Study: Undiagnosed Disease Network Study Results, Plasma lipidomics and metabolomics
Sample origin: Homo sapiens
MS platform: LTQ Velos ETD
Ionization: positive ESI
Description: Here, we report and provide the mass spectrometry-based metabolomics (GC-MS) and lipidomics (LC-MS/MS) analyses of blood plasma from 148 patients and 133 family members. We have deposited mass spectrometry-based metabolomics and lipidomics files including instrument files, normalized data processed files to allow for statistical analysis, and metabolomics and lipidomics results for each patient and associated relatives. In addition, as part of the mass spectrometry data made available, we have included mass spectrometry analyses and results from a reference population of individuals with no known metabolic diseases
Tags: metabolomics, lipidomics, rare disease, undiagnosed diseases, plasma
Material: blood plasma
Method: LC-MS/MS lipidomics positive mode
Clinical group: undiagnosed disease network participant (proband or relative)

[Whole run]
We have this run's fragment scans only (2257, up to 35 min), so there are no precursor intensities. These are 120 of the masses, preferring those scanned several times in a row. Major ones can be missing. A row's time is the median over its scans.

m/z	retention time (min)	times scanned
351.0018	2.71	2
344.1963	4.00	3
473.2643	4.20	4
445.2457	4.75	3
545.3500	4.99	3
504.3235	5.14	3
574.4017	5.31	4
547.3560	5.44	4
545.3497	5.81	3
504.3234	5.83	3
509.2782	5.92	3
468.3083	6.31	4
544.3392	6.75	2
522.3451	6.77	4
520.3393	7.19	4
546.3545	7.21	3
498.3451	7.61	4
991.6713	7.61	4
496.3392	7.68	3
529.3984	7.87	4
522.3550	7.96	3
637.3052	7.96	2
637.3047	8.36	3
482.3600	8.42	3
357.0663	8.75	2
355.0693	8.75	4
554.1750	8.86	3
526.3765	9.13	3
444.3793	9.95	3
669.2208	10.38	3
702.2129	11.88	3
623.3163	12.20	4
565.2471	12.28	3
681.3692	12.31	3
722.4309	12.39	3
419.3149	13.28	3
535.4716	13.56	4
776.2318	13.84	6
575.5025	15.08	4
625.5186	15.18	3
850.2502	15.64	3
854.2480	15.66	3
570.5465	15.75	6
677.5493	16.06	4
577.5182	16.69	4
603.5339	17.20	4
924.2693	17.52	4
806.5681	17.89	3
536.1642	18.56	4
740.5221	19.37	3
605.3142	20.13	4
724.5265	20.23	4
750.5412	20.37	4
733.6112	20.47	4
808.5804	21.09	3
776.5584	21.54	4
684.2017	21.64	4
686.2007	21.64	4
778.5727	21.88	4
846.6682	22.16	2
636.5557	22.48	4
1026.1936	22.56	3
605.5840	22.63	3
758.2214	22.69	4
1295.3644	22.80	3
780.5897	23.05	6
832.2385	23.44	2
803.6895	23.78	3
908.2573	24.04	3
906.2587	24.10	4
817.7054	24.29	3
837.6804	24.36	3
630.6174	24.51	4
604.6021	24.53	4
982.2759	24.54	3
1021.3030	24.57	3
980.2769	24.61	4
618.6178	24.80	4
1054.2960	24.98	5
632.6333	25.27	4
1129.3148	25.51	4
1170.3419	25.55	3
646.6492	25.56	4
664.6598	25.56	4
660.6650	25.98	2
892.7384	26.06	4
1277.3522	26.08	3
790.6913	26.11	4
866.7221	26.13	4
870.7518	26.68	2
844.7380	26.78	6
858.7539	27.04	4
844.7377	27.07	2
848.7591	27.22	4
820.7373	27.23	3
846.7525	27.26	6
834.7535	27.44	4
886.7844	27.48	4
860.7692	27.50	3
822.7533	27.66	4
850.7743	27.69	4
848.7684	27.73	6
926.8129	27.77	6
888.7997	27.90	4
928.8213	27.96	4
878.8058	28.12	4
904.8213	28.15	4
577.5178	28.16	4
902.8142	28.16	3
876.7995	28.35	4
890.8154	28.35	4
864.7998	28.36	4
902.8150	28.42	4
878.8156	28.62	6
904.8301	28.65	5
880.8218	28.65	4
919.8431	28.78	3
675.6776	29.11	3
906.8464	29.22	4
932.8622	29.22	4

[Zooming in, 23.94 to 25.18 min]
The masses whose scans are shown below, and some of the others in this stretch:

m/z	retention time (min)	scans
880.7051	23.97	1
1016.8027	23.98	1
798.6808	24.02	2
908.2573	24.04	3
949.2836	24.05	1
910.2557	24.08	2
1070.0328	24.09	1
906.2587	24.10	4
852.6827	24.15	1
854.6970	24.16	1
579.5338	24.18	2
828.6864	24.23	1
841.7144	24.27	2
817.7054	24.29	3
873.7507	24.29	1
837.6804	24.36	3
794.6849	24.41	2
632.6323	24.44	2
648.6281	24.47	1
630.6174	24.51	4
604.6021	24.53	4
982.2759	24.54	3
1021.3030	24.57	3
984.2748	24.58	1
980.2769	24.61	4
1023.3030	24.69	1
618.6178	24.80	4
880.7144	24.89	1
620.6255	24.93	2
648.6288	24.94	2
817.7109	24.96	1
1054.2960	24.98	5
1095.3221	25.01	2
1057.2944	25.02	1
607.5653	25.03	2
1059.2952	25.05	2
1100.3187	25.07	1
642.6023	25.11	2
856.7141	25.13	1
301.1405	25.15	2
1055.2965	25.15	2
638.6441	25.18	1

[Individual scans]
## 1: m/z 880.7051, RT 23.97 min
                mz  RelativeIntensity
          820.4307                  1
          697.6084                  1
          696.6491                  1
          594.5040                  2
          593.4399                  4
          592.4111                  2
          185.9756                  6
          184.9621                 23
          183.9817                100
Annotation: Ion formula probably C52H97NO7P+. The selected precursor is its M+2 isotope peak.

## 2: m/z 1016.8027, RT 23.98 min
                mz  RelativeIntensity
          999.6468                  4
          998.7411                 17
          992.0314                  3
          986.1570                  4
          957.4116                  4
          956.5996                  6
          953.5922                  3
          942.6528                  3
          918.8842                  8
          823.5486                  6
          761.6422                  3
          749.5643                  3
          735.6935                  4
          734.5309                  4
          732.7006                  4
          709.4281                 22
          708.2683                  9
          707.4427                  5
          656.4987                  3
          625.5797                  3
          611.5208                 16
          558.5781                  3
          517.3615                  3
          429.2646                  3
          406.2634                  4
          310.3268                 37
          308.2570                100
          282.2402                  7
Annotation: Ion formula probably C61H111NO8P+. A better scan would help confirm this.

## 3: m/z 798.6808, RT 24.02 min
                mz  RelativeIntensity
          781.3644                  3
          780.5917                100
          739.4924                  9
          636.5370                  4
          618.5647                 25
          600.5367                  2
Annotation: Ion formula probably C47H92NO8+. Much of the strong signal is not assigned to this ion.

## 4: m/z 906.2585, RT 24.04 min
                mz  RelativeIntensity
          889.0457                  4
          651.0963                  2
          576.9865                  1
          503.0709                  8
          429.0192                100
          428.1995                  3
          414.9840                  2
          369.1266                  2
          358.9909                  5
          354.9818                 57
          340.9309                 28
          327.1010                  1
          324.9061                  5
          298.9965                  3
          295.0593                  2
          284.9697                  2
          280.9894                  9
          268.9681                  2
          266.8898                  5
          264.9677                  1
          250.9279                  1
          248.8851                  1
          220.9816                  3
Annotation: Likely siloxane background ion. A better scan would help confirm this.

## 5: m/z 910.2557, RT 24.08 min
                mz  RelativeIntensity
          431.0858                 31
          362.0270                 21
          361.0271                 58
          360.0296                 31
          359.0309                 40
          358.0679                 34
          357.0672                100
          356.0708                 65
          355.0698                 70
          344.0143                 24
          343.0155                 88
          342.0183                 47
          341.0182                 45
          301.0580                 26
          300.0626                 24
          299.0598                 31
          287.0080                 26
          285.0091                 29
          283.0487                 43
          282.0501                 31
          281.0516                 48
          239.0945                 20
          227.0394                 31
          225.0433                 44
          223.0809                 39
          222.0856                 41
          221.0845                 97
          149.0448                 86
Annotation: Small ions: 149.0448 C5H9O5+.

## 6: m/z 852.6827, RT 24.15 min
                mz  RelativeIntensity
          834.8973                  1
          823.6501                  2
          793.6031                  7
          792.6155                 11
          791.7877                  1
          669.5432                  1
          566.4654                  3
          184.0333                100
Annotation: The ion is C50H95NO7P+. A better scan would help confirm this.

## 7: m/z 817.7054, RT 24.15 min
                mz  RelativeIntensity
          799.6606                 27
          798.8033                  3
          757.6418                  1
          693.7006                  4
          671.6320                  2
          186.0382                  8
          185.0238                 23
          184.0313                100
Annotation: A weak lead: SM 42:1;O2, C47H95N2O6P, [M+H]+. The selected precursor is its M+2 isotope peak.

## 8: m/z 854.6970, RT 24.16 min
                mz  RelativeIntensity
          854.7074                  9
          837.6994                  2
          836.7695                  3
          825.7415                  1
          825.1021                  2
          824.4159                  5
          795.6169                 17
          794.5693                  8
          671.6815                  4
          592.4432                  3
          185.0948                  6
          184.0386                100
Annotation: Ion formula probably C50H97NO7P+. A better scan would help confirm this.
Peaks:
184.0386: C11H6NO2+
854.7074: C50H97NO7P+ (precursor)

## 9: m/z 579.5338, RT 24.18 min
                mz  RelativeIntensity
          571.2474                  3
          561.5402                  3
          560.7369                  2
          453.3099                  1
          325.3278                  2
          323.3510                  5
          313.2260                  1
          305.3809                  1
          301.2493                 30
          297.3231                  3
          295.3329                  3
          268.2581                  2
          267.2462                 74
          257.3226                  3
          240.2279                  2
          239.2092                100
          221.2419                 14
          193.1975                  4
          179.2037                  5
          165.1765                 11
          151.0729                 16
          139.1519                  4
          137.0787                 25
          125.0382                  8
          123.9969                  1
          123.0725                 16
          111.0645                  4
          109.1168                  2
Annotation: The ion is C37H71O4+. A better scan would help confirm this. Much of the strong signal is not assigned to this ion.

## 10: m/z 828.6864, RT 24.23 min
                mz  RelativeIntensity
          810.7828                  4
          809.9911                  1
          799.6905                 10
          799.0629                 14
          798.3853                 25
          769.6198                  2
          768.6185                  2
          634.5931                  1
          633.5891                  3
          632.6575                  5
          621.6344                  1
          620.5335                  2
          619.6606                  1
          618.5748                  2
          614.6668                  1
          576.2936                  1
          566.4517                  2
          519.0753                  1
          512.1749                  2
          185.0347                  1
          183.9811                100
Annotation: Ion formula probably C48H95NO7P+. A better scan would help confirm this.

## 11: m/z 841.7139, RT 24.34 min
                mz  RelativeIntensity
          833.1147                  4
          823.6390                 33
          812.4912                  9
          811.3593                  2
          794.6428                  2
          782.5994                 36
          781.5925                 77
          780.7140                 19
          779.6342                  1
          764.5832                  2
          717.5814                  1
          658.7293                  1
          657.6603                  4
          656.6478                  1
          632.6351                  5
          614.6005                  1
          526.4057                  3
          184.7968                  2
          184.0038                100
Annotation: Ion formula probably C49H98N2O6P+. A better scan would help confirm this. Much of the strong signal is not assigned to this ion.

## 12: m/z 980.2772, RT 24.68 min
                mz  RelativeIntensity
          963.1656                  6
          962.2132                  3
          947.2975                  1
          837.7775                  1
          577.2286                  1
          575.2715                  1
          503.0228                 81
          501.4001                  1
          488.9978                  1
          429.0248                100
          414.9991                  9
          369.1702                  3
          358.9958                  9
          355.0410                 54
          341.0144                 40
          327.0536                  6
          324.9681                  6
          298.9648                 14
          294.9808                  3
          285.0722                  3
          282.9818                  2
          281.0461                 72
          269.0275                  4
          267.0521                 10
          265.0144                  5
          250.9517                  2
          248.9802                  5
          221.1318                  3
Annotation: Likely formula C45H51NO22 ([M+Na]+, ion C45H51NNaO22+). A better scan would help confirm this.
Peaks:
324.9681: C8H5O14+
327.0536: C8H16NaO12+
341.0144: C13H9O11+
414.9991: C11H11O17+
503.0228: C23H12NaO12+

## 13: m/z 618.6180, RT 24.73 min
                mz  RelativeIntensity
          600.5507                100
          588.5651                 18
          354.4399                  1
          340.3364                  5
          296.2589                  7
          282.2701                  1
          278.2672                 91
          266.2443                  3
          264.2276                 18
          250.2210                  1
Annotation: The ion is C41H80NO2+. A better scan would help confirm this. Much of the strong signal is not assigned to this ion.

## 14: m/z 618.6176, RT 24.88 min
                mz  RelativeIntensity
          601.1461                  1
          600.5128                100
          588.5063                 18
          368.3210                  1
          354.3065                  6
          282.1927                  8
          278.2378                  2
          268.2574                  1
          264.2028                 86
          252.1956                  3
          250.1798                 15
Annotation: The ion is C41H80NO2+. A better scan would help confirm this. Much of the strong signal is not assigned to this ion.

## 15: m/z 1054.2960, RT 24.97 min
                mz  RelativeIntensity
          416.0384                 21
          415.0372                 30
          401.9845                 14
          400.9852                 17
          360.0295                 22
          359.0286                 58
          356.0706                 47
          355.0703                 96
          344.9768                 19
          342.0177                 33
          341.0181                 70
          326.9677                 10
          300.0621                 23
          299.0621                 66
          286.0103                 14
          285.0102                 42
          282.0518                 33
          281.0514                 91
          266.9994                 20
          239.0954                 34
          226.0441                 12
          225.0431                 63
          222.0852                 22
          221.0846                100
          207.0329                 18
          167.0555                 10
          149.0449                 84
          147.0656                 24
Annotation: Small ions: 149.0449 C5H9O5+, 147.0656 C6H11O4+.

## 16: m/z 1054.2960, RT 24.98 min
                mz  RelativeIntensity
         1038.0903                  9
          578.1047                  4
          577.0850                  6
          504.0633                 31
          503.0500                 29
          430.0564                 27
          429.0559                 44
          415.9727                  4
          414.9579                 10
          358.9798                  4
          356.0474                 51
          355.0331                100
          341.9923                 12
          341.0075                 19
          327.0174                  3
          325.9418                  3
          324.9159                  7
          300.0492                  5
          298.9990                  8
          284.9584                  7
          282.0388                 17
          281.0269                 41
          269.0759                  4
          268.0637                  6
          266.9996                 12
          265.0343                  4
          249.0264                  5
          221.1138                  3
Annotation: Likely siloxane background ion. A better scan would help confirm this.

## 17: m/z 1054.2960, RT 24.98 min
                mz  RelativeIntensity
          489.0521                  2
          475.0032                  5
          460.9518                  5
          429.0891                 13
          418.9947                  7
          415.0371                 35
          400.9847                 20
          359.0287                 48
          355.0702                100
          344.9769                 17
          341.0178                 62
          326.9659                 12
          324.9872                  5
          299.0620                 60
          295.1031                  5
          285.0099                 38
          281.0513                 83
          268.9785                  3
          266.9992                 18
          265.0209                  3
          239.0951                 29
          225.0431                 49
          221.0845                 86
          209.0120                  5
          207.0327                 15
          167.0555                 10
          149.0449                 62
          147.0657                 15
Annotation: Small ions: 149.0449 C5H9O5+, 147.0657 C6H11O4+.

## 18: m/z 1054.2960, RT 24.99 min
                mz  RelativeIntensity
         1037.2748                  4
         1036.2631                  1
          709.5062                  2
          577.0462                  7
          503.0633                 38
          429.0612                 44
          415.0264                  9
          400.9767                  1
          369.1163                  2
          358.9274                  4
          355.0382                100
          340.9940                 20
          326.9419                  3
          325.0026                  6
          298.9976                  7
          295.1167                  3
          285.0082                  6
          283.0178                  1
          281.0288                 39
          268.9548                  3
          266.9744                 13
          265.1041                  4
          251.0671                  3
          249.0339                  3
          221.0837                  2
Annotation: Likely siloxane background ion. A better scan would help confirm this.

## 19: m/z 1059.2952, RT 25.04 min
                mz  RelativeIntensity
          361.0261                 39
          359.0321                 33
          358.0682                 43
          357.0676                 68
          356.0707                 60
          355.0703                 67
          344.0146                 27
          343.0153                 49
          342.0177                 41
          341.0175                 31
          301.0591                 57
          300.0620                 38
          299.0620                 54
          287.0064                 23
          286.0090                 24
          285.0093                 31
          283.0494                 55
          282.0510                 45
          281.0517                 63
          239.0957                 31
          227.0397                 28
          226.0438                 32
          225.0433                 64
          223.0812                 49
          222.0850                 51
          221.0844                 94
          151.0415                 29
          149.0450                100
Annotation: Not annotated.

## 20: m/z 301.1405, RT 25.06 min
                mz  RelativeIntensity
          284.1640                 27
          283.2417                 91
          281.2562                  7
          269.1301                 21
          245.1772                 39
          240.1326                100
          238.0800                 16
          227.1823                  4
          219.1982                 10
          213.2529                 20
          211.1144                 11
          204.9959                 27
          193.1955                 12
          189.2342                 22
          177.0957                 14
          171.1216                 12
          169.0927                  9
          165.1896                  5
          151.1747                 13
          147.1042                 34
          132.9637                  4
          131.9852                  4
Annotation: Ion formula probably C16H22NaO4+. A better scan would help confirm this. Much of the strong signal is not assigned to this ion.

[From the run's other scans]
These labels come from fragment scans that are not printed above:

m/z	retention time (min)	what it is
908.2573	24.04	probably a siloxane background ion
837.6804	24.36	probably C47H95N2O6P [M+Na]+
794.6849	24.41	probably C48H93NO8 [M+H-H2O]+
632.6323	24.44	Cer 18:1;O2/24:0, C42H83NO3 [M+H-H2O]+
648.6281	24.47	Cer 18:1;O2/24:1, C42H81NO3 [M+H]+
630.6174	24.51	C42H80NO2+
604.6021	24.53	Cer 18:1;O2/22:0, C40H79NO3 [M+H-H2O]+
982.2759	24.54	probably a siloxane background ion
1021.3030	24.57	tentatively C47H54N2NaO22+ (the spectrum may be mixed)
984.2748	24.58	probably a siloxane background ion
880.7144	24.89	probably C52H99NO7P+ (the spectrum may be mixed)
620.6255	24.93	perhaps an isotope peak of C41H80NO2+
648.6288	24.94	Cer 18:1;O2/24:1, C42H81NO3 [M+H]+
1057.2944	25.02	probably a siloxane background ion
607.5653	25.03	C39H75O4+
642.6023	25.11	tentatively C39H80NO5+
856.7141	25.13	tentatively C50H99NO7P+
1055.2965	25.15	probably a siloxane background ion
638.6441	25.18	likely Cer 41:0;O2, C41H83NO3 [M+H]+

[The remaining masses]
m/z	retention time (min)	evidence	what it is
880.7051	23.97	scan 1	perhaps an isotope peak of C52H97NO7P+
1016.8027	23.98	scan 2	tentatively C61H111NO8P+
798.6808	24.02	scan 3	tentatively C47H92NO8+ (the spectrum may be mixed)
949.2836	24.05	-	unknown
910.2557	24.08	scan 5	unknown
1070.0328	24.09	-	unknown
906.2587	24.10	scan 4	probably a siloxane background ion
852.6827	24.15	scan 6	probably C50H95NO7P+
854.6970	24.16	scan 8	tentatively C50H97NO7P+
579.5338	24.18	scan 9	probably C37H71O4+ (the spectrum may be mixed)
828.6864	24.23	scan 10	tentatively C48H95NO7P+
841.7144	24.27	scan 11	tentatively C49H98N2O6P+ (the spectrum may be mixed)
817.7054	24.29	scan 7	perhaps an isotope peak of C47H96N2O6P+
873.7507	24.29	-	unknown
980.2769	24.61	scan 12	probably C45H51NO22 [M+Na]+
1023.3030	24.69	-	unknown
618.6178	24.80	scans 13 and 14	probably C41H80NO2+ (the spectrum may be mixed)
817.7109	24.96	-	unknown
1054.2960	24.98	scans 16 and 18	probably a siloxane background ion
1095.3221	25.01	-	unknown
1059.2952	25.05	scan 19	unknown
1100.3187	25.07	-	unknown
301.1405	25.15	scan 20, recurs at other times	tentatively C16H22NaO4+ (the spectrum may be mixed) (perhaps background, or a peak's tail)